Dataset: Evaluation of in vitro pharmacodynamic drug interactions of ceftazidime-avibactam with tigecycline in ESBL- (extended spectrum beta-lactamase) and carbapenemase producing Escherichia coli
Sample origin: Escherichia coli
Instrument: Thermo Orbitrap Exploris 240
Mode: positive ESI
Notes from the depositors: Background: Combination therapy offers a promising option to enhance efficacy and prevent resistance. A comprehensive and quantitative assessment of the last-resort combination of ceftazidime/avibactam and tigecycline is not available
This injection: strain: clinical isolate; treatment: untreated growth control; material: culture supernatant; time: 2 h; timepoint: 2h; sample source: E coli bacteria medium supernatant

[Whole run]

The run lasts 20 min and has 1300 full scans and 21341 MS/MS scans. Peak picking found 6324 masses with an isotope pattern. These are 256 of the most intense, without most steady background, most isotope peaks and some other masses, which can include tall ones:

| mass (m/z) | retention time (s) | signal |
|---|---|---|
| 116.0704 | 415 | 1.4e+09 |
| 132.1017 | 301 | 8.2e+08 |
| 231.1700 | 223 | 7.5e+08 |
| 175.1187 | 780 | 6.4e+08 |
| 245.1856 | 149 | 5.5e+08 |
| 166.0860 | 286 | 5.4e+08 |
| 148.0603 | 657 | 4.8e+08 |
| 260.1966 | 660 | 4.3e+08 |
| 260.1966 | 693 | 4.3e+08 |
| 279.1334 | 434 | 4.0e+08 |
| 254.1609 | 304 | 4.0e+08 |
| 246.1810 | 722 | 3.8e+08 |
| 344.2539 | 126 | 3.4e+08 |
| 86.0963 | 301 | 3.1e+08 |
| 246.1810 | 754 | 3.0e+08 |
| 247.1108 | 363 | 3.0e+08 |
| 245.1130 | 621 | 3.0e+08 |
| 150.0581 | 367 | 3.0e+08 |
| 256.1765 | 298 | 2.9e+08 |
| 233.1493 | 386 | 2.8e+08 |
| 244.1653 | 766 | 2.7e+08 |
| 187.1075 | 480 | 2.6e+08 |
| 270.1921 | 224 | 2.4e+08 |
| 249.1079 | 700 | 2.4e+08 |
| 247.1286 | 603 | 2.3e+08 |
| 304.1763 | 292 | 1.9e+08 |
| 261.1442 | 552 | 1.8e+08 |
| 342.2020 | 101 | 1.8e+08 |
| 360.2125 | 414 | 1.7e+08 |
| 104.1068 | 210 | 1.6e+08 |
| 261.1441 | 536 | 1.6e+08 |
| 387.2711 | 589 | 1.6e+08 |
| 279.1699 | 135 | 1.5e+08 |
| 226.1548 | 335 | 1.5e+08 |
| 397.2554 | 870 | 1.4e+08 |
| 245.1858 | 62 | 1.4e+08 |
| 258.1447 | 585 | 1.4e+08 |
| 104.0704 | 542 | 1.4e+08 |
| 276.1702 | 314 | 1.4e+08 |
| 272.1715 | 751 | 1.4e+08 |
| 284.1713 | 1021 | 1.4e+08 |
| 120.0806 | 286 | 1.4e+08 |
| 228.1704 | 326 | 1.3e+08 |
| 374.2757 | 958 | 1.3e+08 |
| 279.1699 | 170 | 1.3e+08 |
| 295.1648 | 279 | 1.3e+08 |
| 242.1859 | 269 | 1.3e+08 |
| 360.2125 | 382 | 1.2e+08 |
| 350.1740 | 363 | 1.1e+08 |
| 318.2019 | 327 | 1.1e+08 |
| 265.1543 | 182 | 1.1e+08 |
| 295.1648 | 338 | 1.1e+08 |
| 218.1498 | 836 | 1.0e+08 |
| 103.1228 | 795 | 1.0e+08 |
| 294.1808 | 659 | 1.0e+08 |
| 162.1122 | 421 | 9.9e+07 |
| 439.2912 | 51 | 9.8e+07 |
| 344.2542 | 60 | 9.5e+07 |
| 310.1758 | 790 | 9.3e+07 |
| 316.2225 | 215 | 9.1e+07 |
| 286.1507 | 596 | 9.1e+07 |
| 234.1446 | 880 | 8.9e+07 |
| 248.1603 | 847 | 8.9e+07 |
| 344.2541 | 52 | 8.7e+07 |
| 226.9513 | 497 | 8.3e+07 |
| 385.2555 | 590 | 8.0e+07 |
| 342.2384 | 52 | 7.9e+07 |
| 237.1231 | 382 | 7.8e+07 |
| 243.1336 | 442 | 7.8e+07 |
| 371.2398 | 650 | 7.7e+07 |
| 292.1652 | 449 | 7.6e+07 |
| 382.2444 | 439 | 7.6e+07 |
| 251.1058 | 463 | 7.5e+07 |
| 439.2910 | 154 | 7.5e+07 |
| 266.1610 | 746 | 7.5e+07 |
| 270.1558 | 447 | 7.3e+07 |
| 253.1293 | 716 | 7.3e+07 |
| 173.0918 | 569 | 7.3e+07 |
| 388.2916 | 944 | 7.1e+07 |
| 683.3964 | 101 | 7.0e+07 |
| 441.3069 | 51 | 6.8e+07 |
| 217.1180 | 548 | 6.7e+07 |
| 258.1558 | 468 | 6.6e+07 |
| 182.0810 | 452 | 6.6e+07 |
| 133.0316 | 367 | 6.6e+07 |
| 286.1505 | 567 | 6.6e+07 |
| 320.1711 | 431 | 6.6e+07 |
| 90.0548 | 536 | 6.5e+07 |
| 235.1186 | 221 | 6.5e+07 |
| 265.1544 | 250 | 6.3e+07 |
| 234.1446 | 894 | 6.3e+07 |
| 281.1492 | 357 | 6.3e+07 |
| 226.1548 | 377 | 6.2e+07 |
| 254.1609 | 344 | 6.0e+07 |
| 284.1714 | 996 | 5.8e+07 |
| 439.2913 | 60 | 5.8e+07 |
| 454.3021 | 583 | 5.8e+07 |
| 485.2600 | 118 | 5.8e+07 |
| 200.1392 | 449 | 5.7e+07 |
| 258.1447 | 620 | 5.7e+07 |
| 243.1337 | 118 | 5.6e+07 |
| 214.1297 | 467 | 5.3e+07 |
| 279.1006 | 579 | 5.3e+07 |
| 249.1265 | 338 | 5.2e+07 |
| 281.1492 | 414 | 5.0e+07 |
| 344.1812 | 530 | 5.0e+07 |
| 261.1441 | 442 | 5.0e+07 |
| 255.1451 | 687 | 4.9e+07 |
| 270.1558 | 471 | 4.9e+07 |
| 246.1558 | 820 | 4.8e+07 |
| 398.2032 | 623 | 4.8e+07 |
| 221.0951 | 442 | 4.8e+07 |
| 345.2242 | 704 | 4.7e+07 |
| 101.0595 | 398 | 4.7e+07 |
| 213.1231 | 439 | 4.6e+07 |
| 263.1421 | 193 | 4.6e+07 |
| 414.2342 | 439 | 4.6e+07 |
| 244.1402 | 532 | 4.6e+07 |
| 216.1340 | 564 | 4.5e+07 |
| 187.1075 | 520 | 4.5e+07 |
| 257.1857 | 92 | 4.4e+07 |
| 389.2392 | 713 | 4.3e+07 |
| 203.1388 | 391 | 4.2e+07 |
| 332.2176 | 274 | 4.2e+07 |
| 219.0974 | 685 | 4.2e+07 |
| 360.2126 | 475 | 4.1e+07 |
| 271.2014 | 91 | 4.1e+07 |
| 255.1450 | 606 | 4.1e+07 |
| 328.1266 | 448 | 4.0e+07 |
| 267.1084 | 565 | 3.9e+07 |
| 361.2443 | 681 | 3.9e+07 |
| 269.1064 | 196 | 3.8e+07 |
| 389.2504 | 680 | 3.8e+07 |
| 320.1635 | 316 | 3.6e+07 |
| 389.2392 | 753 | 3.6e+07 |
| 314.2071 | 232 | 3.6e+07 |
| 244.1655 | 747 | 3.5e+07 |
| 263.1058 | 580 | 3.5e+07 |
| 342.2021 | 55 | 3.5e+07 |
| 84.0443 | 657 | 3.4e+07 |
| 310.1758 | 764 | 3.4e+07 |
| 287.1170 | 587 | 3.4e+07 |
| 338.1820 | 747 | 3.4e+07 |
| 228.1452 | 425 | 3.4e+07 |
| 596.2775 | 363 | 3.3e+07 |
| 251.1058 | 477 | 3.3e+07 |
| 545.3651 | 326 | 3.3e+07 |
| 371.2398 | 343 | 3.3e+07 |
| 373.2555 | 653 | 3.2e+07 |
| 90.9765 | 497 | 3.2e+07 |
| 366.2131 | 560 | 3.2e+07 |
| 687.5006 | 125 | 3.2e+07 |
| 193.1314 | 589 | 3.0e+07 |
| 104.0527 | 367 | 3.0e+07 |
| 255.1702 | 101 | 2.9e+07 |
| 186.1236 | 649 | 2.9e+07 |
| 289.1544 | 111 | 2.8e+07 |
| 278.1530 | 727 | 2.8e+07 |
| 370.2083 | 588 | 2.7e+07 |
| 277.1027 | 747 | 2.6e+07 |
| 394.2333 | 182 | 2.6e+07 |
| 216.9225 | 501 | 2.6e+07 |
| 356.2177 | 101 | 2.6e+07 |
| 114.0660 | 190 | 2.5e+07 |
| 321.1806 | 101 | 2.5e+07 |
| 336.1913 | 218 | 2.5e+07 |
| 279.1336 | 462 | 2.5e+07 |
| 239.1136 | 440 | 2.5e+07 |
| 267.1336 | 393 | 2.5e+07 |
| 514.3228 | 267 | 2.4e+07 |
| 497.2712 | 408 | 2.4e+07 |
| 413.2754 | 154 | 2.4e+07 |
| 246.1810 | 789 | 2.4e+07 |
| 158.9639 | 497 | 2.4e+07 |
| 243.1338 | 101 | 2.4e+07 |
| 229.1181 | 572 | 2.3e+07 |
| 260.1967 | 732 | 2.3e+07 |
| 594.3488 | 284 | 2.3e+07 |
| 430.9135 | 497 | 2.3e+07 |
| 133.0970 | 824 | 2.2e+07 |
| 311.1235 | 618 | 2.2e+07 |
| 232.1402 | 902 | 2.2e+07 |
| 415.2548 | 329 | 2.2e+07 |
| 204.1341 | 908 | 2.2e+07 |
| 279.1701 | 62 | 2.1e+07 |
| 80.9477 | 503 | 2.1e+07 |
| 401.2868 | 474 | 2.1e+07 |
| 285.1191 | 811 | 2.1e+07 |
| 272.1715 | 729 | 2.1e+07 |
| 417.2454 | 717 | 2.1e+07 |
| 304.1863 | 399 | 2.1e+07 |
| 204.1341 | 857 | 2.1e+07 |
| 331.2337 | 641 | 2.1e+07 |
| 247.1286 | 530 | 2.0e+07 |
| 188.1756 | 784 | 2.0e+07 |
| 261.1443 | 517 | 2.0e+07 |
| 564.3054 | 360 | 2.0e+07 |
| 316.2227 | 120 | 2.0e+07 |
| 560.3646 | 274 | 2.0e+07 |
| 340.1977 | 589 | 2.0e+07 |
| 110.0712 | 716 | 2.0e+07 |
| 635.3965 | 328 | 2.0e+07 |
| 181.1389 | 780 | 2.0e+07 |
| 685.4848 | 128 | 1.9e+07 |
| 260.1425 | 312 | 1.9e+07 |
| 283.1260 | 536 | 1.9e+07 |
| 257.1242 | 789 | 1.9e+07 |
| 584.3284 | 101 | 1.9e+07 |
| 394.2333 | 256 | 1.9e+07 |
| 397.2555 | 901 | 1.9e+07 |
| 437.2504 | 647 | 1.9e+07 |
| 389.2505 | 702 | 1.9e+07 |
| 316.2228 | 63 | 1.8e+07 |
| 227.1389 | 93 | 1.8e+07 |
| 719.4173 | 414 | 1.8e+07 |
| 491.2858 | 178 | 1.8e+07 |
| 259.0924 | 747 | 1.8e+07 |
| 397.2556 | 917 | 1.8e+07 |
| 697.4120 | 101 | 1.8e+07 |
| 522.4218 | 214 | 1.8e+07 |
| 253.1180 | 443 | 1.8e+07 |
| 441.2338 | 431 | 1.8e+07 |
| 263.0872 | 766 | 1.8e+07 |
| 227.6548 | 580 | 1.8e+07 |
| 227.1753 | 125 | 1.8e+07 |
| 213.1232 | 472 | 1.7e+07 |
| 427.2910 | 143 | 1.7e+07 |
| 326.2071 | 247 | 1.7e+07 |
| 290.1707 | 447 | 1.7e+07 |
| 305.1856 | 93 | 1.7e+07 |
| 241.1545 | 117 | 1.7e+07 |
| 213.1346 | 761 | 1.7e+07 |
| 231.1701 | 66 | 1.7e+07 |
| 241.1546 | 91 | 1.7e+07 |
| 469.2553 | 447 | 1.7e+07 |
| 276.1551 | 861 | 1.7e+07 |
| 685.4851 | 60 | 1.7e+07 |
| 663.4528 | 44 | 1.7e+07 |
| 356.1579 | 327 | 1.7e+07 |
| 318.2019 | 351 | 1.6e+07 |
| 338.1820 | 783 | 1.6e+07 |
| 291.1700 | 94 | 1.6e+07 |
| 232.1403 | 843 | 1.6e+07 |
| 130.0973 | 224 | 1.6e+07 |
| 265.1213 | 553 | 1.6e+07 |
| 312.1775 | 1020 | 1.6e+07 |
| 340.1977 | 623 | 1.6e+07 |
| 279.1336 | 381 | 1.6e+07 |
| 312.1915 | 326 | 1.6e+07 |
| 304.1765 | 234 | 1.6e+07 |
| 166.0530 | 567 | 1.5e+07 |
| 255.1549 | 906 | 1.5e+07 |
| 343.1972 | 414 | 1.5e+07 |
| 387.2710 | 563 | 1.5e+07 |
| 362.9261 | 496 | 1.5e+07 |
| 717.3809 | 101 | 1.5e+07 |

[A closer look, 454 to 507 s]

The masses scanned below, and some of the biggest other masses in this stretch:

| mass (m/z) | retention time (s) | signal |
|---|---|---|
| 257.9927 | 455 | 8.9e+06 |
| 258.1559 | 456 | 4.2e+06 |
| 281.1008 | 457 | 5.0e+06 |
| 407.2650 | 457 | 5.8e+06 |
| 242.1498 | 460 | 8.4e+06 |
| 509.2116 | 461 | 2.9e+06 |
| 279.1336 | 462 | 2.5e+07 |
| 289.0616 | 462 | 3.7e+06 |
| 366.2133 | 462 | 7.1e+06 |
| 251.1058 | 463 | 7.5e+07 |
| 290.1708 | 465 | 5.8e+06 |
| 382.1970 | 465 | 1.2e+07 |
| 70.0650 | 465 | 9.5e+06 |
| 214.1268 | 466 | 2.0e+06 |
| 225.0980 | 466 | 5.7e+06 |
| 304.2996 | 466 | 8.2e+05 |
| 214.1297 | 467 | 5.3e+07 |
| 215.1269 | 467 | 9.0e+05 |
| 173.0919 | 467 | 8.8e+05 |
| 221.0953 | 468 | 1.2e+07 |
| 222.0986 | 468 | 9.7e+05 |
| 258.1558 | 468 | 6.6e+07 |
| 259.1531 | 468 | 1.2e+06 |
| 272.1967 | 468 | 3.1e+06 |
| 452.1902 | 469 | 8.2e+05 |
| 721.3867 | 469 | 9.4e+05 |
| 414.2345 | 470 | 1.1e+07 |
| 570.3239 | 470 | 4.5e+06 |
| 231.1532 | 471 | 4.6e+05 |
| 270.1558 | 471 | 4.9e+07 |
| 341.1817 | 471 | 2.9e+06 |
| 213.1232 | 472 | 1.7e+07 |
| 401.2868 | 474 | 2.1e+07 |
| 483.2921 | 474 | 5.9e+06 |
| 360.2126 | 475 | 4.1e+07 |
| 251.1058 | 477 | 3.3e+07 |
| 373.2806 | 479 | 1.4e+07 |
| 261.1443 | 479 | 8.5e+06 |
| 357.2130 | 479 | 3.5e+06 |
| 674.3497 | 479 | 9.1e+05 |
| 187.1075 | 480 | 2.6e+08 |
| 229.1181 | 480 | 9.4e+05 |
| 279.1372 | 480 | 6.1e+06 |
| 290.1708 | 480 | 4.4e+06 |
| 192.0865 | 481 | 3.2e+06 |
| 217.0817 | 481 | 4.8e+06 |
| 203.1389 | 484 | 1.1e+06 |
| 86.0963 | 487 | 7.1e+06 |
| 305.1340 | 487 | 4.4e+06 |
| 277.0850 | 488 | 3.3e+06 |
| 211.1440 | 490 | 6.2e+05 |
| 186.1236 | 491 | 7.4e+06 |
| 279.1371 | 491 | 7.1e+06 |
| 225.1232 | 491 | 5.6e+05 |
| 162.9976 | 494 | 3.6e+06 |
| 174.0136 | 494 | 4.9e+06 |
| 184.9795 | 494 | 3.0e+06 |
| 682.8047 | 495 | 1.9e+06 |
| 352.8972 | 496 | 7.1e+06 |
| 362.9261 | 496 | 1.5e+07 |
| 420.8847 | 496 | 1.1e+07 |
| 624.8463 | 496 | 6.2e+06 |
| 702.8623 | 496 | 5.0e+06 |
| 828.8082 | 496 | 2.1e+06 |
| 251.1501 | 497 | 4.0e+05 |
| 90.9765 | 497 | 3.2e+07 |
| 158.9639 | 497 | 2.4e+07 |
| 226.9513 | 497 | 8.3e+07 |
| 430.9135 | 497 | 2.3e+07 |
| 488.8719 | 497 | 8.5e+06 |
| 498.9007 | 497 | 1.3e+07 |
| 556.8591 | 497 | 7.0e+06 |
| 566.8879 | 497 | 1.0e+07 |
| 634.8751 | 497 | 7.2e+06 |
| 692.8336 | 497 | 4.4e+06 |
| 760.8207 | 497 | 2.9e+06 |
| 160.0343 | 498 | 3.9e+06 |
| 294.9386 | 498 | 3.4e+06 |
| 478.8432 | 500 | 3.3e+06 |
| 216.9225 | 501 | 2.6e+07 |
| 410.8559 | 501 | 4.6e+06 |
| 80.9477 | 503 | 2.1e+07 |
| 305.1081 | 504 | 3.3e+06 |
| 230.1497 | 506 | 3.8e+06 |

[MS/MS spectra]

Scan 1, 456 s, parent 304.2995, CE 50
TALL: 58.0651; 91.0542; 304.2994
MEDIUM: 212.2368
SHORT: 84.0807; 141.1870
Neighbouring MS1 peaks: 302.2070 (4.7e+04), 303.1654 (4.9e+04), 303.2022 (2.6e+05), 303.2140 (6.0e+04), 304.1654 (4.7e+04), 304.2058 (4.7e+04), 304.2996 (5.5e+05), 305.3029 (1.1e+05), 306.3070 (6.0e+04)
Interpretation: The ion is C21H38N+.
Annotated peaks:
304.2994 = C21H38N+ precursor
212.2368 = C14H30N+ (C7H8 lost)
91.0542 = C7H7+
58.0651 = C3H8N+

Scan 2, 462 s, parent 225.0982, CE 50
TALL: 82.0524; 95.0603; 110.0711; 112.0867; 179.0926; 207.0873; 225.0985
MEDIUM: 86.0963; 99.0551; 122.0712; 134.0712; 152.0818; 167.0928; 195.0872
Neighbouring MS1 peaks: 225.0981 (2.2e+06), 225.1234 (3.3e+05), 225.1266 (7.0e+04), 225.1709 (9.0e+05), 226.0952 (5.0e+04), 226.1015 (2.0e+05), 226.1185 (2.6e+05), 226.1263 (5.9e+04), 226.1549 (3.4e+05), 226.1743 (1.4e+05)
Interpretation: The ion is C9H13N4O3+.
Annotated peaks:
225.0985 = C9H13N4O3+ precursor
207.0873 = C9H11N4O2+ (H2O lost)
195.0872 = C8H11N4O2+ (CH2O lost)
179.0926 = C8H11N4O+ (CH2O2 lost)
167.0928 = C7H11N4O+ (C2H2O2 lost)
152.0818 = C7H10N3O+ (C2H3NO2 lost)
134.0712 = C7H8N3+ (C2H5NO3 lost)
122.0712 = C6H8N3+
112.0867 = C5H10N3+
110.0711 = C5H8N3+
99.0551 = C4H7N2O+
95.0603 = C5H7N2+

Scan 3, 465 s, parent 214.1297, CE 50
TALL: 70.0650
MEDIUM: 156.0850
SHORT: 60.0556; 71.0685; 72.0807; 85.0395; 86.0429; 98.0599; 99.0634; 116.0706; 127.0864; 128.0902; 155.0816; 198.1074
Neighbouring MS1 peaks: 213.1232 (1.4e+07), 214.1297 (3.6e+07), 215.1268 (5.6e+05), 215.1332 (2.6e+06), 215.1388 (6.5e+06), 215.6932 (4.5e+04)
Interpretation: Likely formula C8H15N5O2 ([M+H]+, ion C8H16N5O2+).
Ranked candidates for C8H15N5O2 [M+H]+:
2-[3-[(2S)-3,6-dioxopiperazin-2-yl]propyl]guanidine, NC(N)=NCCCC1NC(=O)CNC1=O, p=17%
something else, p=83%
Annotated peaks:
155.0816 = C7H11N2O2+ (CH5N3 lost)
127.0864 = C6H11N2O+ (C2H5N3O lost)
98.0599 = C5H8NO+
85.0395 = C3H5N2O+
72.0807 = C4H10N+
70.0650 = C4H8N+

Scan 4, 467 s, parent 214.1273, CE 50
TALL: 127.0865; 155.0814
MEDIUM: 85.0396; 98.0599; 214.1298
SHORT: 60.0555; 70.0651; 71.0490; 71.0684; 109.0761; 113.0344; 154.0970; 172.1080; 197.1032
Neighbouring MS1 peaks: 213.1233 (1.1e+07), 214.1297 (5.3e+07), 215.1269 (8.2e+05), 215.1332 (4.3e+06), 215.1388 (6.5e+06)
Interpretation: Likely formula C8H15N5O2 ([M+H]+, ion C8H16N5O2+). Class: Carboxylic acids and derivatives.
Annotated peaks:
214.1298 = C8H16N5O2+ precursor
197.1032 = C8H13N4O2+ (NH3 lost)
155.0814 = C7H11N2O2+ (CH5N3 lost)
127.0865 = C6H11N2O+ (C2H5N3O lost)
113.0344 = C4H5N2O2+
98.0599 = C5H8NO+
85.0396 = C3H5N2O+
70.0651 = C4H8N+

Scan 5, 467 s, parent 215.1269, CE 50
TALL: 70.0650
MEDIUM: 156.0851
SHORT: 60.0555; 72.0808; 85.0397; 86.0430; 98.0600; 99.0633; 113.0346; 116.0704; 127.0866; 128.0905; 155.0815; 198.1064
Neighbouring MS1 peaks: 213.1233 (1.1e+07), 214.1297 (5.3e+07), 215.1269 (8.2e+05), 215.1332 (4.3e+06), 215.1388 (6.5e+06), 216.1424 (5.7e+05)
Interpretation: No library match. No formula scored well. By mass alone: 155.0815 C7H11N2O2+, 70.0650 C4H8N+. Often a marker: 70.0650 (proline immonium); isomers are possible. The spectrum may be mixed.

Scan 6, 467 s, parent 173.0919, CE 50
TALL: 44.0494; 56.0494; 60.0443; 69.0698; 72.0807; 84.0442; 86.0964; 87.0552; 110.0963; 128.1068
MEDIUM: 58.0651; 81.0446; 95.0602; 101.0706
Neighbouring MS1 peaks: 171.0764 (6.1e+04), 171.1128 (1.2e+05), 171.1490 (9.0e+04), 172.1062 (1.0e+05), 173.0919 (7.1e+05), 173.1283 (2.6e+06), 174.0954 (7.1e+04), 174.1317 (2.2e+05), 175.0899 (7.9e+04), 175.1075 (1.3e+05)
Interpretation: The ion is C7H13N2O3+. The spectrum may be mixed.
Annotated peaks:
101.0706 = C4H9N2O+ (C3H4O2 lost)
95.0602 = C5H7N2+ (C2H6O3 lost)
87.0552 = C3H7N2O+ (C4H6O2 lost)
86.0964 = C5H12N+ (C2HNO3 lost)
84.0442 = C4H6NO+ (C3H7NO2 lost)
81.0446 = C4H5N2+ (C3H8O3 lost)
72.0807 = C4H10N+
69.0698 = C5H9+
60.0443 = C2H6NO+
58.0651 = C3H8N+
56.0494 = C3H6N+
44.0494 = C2H6N+

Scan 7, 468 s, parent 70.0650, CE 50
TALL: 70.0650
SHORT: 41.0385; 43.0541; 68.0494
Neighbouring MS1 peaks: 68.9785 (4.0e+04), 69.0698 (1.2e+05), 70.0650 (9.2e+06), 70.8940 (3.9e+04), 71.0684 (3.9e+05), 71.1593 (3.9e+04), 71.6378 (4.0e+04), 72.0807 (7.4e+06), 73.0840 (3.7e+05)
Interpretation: The ion is C4H8N+. May be an in-source fragment.
Annotated peaks:
70.0650 = C4H8N+ precursor
43.0541 = C3H7+ (HCN lost)
41.0385 = C3H5+ (CH3N lost)

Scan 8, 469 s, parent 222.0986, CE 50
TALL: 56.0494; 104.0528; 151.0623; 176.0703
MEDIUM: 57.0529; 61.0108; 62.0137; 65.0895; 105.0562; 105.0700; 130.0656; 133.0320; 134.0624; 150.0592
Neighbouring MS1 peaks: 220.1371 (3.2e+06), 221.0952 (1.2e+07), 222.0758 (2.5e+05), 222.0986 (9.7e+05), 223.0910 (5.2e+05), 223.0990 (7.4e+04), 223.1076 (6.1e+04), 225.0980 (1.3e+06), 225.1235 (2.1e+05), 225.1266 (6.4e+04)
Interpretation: The ion is C8H17N2O3S+. The selected precursor is its M+1 isotope peak.

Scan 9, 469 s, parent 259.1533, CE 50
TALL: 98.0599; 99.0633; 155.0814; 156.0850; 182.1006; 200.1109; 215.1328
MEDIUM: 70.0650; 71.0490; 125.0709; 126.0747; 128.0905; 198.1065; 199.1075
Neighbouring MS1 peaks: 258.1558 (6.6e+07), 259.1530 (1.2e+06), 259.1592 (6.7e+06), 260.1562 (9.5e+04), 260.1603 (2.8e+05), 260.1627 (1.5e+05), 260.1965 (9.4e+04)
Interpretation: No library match. No formula scored well. By mass alone: 125.0709 C6H9N2O+, 98.0599 C5H8NO+, 71.0490 C4H7O+, 70.0650 C4H8N+. Often a marker: 70.0650 (proline immonium); isomers are possible. The spectrum may be mixed.

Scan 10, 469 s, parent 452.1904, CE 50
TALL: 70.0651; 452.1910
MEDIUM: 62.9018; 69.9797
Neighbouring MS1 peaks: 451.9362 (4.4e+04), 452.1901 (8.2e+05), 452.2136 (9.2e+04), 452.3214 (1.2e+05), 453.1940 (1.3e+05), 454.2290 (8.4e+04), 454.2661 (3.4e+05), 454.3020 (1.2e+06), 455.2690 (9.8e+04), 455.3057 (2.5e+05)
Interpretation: [M+K]+ of C18H31N5O6; a weak lead is CC(N)C(=O)NC(C(=O)NCC(=O)N1CCCC1C(=O)NC(C)C(=O)O)C(C)C or something close to it. This ion alone may not settle the call.
Annotated peaks:
452.1910 = C18H31KN5O6+ precursor
70.0651 = C4H8N+

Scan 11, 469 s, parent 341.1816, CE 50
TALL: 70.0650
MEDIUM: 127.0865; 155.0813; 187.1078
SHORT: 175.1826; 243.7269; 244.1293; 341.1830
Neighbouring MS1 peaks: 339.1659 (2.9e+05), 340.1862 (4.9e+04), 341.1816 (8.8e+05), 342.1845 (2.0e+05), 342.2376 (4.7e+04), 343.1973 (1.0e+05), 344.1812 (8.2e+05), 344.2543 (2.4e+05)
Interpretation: Likely CC(NC(=O)C1CCCN1C(=O)CNC(=O)C1CCCN1)C(=O)O or a close isomer (C15H24N4O5, [M+H]+).
Annotated peaks:
341.1830 = C15H25N4O5+ precursor
244.1293 = C10H18N3O4+ (C5H7NO lost)
187.1078 = C8H15N2O3+
155.0813 = C7H11N2O2+
127.0865 = C6H11N2O+
70.0650 = C4H8N+

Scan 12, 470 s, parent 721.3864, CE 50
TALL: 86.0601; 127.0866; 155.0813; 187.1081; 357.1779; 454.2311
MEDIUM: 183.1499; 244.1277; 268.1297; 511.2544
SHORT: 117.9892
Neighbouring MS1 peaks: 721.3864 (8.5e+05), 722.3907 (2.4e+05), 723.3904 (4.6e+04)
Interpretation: Likely formula C33H52N8O10 ([M+H]+, ion C33H53N8O10+).
Ranked candidates for C33H52N8O10 [M+H]+:
CC(C)CC(NC(=O)C1CCCN1)C(=O)NCC(=O)N1CCCC1C(=O)N1CC(O)CC1C(=O)NCC(=O)N1CCCC1C(=O)NC(C)C(=O)O (in silico), p=12%
CCC(C)C(NC(=O)C1CCCN1)C(=O)NCC(=O)N1CCCC1C(=O)N1CC(O)CC1C(=O)NCC(=O)N1CCCC1C(=O)NC(C)C(=O)O (in silico), p=3%
something else, p=85%
Annotated peaks:
357.1779 = C16H21N8O2+
244.1277 = C8H16N6O3+•
187.1081 = C8H15N2O3+
183.1499 = C10H19N2O+
155.0813 = C7H11N2O2+
127.0866 = C6H11N2O+
86.0601 = C4H8NO+

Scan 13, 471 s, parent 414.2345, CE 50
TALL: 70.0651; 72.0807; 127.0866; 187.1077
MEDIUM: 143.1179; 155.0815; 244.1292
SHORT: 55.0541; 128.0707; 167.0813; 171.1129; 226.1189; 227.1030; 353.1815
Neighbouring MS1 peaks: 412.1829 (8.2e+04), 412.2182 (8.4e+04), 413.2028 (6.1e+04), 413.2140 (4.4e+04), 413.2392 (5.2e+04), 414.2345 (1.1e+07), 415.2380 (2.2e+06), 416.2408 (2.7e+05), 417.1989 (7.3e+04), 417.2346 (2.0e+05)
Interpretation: Appears at about the same time as scan 10, and the two masses fit one molecule, C18H31N5O6, as [M+K]+ there and [M+H]+ here. [M+H]+ of C18H31N5O6; a weak lead is CC(N)C(=O)NC(C(=O)NCC(=O)N1CCCC1C(=O)NC(C)C(=O)O)C(C)C or something close to it. Class: Polypeptides.
Ranked candidates for C18H31N5O6 [M+H]+:
CC(N)C(=O)NC(C(=O)NCC(=O)N1CCCC1C(=O)NC(C)C(=O)O)C(C)C, p=39%
CC(NC(=O)C1CCCN1C(=O)CNC(=O)C(C)NC(=O)C(N)C(C)C)C(=O)O (in silico), p=3%
something else, p=58%
Annotated peaks:
244.1292 = C10H18N3O4+
187.1077 = C8H15N2O3+
171.1129 = C8H15N2O2+
155.0815 = C7H11N2O2+
143.1179 = C7H15N2O+
127.0866 = C6H11N2O+
72.0807 = C4H10N+
70.0651 = C4H8N+

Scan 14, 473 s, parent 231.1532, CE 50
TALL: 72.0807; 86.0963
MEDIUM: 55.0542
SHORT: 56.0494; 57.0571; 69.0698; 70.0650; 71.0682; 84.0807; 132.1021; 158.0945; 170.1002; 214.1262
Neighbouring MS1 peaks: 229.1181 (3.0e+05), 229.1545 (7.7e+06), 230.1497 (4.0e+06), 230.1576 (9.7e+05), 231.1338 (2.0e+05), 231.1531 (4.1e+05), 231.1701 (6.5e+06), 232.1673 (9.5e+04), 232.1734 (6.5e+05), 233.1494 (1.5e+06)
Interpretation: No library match. No formula scored well. By mass alone: 86.0963 C5H12N+, 72.0807 C4H10N+, 70.0650 C4H8N+, 69.0698 C5H9+, 55.0542 C4H7+. Often a marker: 86.0963 (leucine or isoleucine immonium); isomers are possible. The spectrum may be mixed.

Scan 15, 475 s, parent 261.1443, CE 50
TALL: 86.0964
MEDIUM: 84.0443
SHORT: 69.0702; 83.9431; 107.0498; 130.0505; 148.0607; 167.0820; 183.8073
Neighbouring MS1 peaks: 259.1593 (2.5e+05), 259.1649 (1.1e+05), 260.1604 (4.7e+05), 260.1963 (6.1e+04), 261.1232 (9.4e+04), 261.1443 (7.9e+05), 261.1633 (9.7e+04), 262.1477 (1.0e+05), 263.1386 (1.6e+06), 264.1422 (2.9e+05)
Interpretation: Likely Leu-Glu, CC(C)CC(N)C(=O)NC(CCC(=O)O)C(=O)O or a close isomer (C11H20N2O5, [M+H]+).
Annotated peaks:
167.0820 = C8H11N2O2+
148.0607 = C5H10NO4+
130.0505 = C5H8NO3+
86.0964 = C5H12N+
84.0443 = C4H6NO+
69.0702 = C5H9+

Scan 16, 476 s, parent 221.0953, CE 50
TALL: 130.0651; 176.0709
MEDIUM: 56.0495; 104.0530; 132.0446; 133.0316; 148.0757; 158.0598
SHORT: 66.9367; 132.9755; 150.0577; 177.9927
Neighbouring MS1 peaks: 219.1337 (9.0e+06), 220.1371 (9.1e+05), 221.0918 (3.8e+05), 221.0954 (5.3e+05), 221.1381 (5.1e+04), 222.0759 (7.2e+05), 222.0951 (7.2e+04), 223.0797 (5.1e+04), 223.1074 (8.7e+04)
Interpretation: Likely formula C8H16N2O3S ([M+H]+, ion C8H17N2O3S+).

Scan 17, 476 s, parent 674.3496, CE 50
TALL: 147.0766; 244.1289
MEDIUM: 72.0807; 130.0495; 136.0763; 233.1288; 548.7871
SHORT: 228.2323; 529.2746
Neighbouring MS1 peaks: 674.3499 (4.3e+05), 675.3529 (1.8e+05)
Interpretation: [M+H]+ of C32H47N7O9; a weak lead is CC(N)C(=O)NC(C(=O)N1CCCC1C(=O)NC(Cc1ccc(O)cc1)C(=O)N1CCCC1C(=O)NC(CCC(N)=O)C(=O)O)C(C)C or something close to it.
Ranked candidates for C32H47N7O9 [M+H]+:
CC(N)C(=O)NC(C(=O)N1CCCC1C(=O)NC(Cc1ccc(O)cc1)C(=O)N1CCCC1C(=O)NC(CCC(N)=O)C(=O)O)C(C)C, p=30%
something else, p=70%
Annotated peaks:
244.1289 = C10H18N3O4+
233.1288 = C13H17N2O2+
228.2323 = C14H30NO+
147.0766 = C5H11N2O3+
136.0763 = C8H10NO+
130.0495 = C5H8NO3+
72.0807 = C4H10N+

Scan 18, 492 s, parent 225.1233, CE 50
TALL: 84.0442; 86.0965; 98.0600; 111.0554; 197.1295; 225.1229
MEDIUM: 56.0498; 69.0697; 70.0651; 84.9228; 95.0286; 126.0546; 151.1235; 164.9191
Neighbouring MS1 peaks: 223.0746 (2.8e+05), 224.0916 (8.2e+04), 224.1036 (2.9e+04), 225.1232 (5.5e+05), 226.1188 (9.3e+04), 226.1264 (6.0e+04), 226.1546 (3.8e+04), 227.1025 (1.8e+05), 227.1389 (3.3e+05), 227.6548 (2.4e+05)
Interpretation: The ion is C11H17N2O3+.
Annotated peaks:
225.1229 = C11H17N2O3+ precursor
151.1235 = C9H15N2+ (C2H2O3 lost)
126.0546 = C6H8NO2+ (C5H9NO lost)
111.0554 = C5H7N2O+
98.0600 = C5H8NO+
86.0965 = C5H12N+
84.0442 = C4H6NO+
70.0651 = C4H8N+
69.0697 = C5H9+
56.0498 = C3H6N+

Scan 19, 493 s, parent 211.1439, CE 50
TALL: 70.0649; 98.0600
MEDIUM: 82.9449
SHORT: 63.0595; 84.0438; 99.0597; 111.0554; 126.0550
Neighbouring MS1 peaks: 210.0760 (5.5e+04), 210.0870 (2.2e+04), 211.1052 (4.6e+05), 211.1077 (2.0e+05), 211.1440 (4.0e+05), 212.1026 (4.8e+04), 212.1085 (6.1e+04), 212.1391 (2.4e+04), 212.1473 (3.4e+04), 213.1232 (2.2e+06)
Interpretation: The ion is C11H19N2O2+.
Annotated peaks:
126.0550 = C6H8NO2+ (C5H11N lost)
111.0554 = C5H7N2O+
98.0600 = C5H8NO+
84.0438 = C4H6NO+
70.0649 = C4H8N+

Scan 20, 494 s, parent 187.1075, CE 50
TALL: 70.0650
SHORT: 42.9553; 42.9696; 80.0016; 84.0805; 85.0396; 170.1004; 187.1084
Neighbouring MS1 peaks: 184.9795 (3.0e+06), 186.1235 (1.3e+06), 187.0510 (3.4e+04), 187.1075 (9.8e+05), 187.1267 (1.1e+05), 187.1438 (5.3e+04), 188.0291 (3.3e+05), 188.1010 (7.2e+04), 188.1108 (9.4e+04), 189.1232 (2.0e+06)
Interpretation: Likely formula C8H14N2O3 ([M+H]+, ion C8H15N2O3+).
Ranked candidates for C8H14N2O3 [M+H]+:
H-pro-ala-oh, CC(NC(=O)C1CCCN1)C(=O)O, p=9%
Alanyl-proline, CC(N)C(=O)N1CCCC1C(=O)O, p=5%
something else, p=86%
Annotated peaks:
187.1084 = C8H15N2O3+ precursor
85.0396 = C3H5N2O+
70.0650 = C4H8N+

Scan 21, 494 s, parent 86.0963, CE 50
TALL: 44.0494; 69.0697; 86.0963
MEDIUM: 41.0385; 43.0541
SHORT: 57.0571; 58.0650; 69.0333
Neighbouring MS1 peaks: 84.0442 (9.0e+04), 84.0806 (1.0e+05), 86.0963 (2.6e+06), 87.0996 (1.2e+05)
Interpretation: The ion is C5H12N+. May be an in-source fragment.
Annotated peaks:
86.0963 = C5H12N+ precursor
69.0697 = C5H9+ (NH3 lost)
44.0494 = C2H6N+ (C3H6 lost)
43.0541 = C3H7+ (C2H5N lost)
41.0385 = C3H5+ (C2H7N lost)

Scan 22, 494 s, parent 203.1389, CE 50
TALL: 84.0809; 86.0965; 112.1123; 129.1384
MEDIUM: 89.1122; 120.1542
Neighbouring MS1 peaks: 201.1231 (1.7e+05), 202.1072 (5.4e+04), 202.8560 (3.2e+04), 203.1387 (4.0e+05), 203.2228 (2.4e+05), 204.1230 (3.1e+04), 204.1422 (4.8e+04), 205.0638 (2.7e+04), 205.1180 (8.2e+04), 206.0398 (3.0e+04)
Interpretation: The ion is C9H19N2O3+.
Annotated peaks:
129.1384 = C7H17N2+ (C2H2O3 lost)
112.1123 = C7H14N+ (C2H5NO3 lost)
86.0965 = C5H12N+
84.0809 = C5H10N+

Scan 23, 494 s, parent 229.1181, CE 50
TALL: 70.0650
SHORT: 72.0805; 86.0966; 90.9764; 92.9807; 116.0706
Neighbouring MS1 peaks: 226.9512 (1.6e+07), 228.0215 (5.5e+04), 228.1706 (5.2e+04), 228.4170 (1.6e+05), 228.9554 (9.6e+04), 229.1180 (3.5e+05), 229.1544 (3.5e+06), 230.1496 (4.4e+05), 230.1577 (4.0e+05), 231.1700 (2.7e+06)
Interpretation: Likely formula C10H16N2O4 ([M+H]+, ion C10H17N2O4+).
Annotated peaks:
70.0650 = C4H8N+

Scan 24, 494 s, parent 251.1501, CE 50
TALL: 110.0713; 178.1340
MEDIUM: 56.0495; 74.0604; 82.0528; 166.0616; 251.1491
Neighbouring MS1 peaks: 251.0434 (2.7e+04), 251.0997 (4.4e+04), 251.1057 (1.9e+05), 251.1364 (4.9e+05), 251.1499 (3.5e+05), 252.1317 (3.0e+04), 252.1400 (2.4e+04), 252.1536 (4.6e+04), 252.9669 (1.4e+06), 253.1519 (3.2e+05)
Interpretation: The ion is C12H19N4O2+. Class: Carboxylic acids and derivatives.
Ranked candidates for C12H18N4O2 [M+H]+:
Cyclo(histidyl-leucyl), CC(C)CC1NC(=O)C(Cc2cnc[nH]2)NC1=O, p=26%
something else, p=74%
Annotated peaks:
251.1491 = C12H19N4O2+ precursor
178.1340 = C10H16N3+ (C2H3NO2 lost)
166.0616 = C7H8N3O2+ (C5H11N lost)
110.0713 = C5H8N3+
74.0604 = C3H8NO+
56.0495 = C3H6N+

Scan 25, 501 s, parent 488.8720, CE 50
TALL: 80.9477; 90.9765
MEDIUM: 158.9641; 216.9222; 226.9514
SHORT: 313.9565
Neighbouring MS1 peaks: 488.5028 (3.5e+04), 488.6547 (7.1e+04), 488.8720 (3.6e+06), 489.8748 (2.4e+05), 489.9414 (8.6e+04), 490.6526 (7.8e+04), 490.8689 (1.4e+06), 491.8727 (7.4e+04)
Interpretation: Reads as inorganic or metal-containing ion.

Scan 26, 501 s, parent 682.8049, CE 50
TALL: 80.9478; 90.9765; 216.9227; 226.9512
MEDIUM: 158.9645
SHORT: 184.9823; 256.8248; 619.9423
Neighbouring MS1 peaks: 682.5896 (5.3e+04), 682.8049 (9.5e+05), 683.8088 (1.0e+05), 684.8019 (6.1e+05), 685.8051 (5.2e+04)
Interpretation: Reads as inorganic or metal-containing ion.

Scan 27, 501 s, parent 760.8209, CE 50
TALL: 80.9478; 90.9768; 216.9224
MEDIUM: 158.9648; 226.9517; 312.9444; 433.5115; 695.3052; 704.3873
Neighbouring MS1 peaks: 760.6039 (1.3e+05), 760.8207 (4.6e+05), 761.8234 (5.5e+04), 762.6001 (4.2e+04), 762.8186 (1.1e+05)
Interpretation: Reads as salt cluster ion (C10H10O20ClNa12+).

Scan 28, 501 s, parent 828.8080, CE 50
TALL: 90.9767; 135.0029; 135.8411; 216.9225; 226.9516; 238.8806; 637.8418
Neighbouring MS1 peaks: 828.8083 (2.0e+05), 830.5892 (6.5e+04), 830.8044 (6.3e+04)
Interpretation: Reads as salt cluster ion (C11H11O22ClNa13+). A better scan would help confirm this.

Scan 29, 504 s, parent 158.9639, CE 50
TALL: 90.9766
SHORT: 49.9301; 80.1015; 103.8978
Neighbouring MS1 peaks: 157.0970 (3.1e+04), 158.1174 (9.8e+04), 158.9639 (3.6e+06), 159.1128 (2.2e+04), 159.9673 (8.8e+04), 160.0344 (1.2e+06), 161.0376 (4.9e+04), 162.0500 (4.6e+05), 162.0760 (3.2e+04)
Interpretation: Reads as salt cluster ion.

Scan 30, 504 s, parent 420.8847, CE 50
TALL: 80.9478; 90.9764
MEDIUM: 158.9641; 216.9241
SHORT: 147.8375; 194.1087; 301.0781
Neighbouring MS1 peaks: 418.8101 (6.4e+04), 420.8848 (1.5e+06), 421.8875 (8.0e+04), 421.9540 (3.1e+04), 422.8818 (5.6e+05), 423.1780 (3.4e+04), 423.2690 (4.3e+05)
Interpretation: Reads as inorganic or metal-containing ion.

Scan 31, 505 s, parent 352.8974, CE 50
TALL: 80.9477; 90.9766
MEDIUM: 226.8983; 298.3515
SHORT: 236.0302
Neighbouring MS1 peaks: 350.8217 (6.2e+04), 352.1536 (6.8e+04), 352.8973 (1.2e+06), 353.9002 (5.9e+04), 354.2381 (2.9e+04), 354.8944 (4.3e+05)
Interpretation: Reads as inorganic or metal-containing ion.

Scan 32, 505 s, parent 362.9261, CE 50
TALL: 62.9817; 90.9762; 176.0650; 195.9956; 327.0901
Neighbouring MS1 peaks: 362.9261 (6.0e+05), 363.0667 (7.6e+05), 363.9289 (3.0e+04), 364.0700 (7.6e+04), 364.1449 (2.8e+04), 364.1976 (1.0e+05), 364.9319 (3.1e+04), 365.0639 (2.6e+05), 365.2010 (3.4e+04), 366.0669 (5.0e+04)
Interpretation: Reads as salt cluster ion. The spectrum may be mixed.

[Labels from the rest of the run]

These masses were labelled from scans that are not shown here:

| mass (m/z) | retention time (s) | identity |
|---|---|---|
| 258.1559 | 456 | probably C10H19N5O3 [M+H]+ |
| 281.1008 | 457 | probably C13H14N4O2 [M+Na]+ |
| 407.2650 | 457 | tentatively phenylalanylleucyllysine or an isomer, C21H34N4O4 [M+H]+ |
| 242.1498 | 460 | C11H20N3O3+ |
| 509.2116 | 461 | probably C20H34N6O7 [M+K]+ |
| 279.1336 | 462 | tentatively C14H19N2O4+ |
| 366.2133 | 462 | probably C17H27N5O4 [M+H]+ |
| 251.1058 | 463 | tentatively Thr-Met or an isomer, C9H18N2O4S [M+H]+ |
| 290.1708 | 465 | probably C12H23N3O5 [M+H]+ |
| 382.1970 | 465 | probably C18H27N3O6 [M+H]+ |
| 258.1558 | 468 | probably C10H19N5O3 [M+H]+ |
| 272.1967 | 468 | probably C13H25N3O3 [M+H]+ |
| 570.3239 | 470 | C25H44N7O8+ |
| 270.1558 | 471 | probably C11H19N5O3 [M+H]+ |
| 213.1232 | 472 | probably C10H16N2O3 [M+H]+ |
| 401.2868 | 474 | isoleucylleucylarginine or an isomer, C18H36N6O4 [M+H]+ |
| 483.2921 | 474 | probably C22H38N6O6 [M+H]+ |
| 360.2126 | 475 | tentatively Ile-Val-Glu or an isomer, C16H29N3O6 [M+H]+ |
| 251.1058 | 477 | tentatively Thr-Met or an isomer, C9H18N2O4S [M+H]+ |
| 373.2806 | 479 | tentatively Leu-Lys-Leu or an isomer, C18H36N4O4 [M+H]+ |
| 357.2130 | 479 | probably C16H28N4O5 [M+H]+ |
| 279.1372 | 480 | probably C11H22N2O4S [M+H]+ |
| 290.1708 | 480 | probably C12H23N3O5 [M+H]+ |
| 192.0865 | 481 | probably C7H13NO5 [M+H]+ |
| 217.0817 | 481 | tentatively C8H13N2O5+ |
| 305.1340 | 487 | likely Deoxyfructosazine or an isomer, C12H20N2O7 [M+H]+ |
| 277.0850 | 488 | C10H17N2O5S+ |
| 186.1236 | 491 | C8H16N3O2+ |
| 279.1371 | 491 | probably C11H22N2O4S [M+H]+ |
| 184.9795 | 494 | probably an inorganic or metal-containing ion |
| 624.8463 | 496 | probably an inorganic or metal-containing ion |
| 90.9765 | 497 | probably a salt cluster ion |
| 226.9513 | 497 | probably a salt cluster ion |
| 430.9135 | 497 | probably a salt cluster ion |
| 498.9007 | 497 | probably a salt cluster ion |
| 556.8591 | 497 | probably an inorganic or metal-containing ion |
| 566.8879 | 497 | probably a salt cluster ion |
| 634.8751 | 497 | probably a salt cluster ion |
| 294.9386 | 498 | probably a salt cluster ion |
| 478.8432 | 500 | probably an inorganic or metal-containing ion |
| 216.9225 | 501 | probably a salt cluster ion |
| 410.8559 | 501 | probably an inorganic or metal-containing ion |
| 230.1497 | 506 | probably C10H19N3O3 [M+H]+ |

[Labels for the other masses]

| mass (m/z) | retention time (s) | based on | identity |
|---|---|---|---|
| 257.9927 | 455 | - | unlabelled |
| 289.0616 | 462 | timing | probably [M+K]+ of the molecule that gives 251.1058 (tentatively Thr-Met or an isomer) |
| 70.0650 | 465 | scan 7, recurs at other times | C4H8N+ (perhaps background, or a peak's tail) |
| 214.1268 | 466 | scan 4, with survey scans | probably an isotope peak of 213.1232, and not the ion that its scan alone suggests |
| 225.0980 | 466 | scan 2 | C9H13N4O3+ |
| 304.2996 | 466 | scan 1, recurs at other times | C21H38N+ (perhaps background, or a peak's tail) |
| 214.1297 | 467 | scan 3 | probably C8H15N5O2 [M+H]+ |
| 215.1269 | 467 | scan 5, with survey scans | probably an isotope peak of 213.1232 |
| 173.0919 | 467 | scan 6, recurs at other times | C7H13N2O3+ (the spectrum may be mixed) (perhaps background, or a peak's tail) |
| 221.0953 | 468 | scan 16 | probably C8H16N2O3S [M+H]+ |
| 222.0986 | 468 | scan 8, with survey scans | probably an isotope peak of 221.0953 |
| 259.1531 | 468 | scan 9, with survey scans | probably an isotope peak of 258.1558 |
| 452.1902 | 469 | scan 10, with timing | probably [M+K]+ of the molecule that gives 414.2345 (C18H31N5O6) |
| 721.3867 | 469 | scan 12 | probably C33H52N8O10 [M+H]+ |
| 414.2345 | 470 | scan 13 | tentatively CC(N)C(=O)NC(C(=O)NCC(=O)N1CCCC1C(=O)NC(C)C(=O)O)C(C)C or an isomer, C18H31N5O6 [M+H]+ |
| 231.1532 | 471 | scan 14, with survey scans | probably an isotope peak of 230.1497 |
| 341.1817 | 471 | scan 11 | likely CC(NC(=O)C1CCCN1C(=O)CNC(=O)C1CCCN1)C(=O)O or an isomer, C15H24N4O5 [M+H]+ |
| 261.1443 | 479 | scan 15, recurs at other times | likely Leu-Glu or an isomer, C11H20N2O5 [M+H]+ (perhaps background, or a peak's tail) |
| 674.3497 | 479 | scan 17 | tentatively CC(N)C(=O)NC(C(=O)N1CCCC1C(=O)NC(Cc1ccc(O)cc1)C(=O)N1CCCC1C(=O)NC(CCC(N)=O)C(=O)O)C(C)C or an isomer, C32H47N7O9 [M+H]+ |
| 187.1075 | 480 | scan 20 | probably C8H14N2O3 [M+H]+ |
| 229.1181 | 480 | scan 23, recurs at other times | probably C10H16N2O4 [M+H]+ (perhaps background, or a peak's tail) |
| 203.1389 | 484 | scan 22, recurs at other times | C9H19N2O3+ (perhaps background, or a peak's tail) |
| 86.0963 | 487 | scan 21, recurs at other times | C5H12N+ (perhaps background, or a peak's tail) |
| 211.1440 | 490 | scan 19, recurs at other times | C11H19N2O2+ (perhaps background, or a peak's tail) |
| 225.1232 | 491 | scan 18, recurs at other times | C11H17N2O3+ (perhaps background, or a peak's tail) |
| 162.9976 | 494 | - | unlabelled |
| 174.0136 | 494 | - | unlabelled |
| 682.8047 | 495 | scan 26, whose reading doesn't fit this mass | unlabelled |
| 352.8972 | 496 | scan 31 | probably an inorganic or metal-containing ion |
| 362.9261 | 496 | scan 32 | probably a salt cluster ion |
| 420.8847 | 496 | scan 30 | probably an inorganic or metal-containing ion |
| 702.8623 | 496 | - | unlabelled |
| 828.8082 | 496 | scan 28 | probably a salt cluster ion |
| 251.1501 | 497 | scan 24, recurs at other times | C12H19N4O2+ (perhaps background, or a peak's tail) |
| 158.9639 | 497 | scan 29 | probably a salt cluster ion |
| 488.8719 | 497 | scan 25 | probably an inorganic or metal-containing ion |
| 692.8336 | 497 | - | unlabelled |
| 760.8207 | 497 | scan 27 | probably a salt cluster ion |
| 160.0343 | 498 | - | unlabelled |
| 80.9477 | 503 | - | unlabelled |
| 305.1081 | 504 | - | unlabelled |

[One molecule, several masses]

- At 463 s, 2 masses probably come from one molecule, tentatively Thr-Met or an isomer (C9H18N2O4S): 251.1058 [M+H]+ and 289.0616 [M+K]+.
- At 470 s, 2 masses probably come from one molecule, tentatively CC(N)C(=O)NC(C(=O)NCC(=O)N1CCCC1C(=O)NC(C)C(=O)O)C(C)C or an isomer (C18H31N5O6): 414.2345 [M+H]+ and 452.1902 [M+K]+.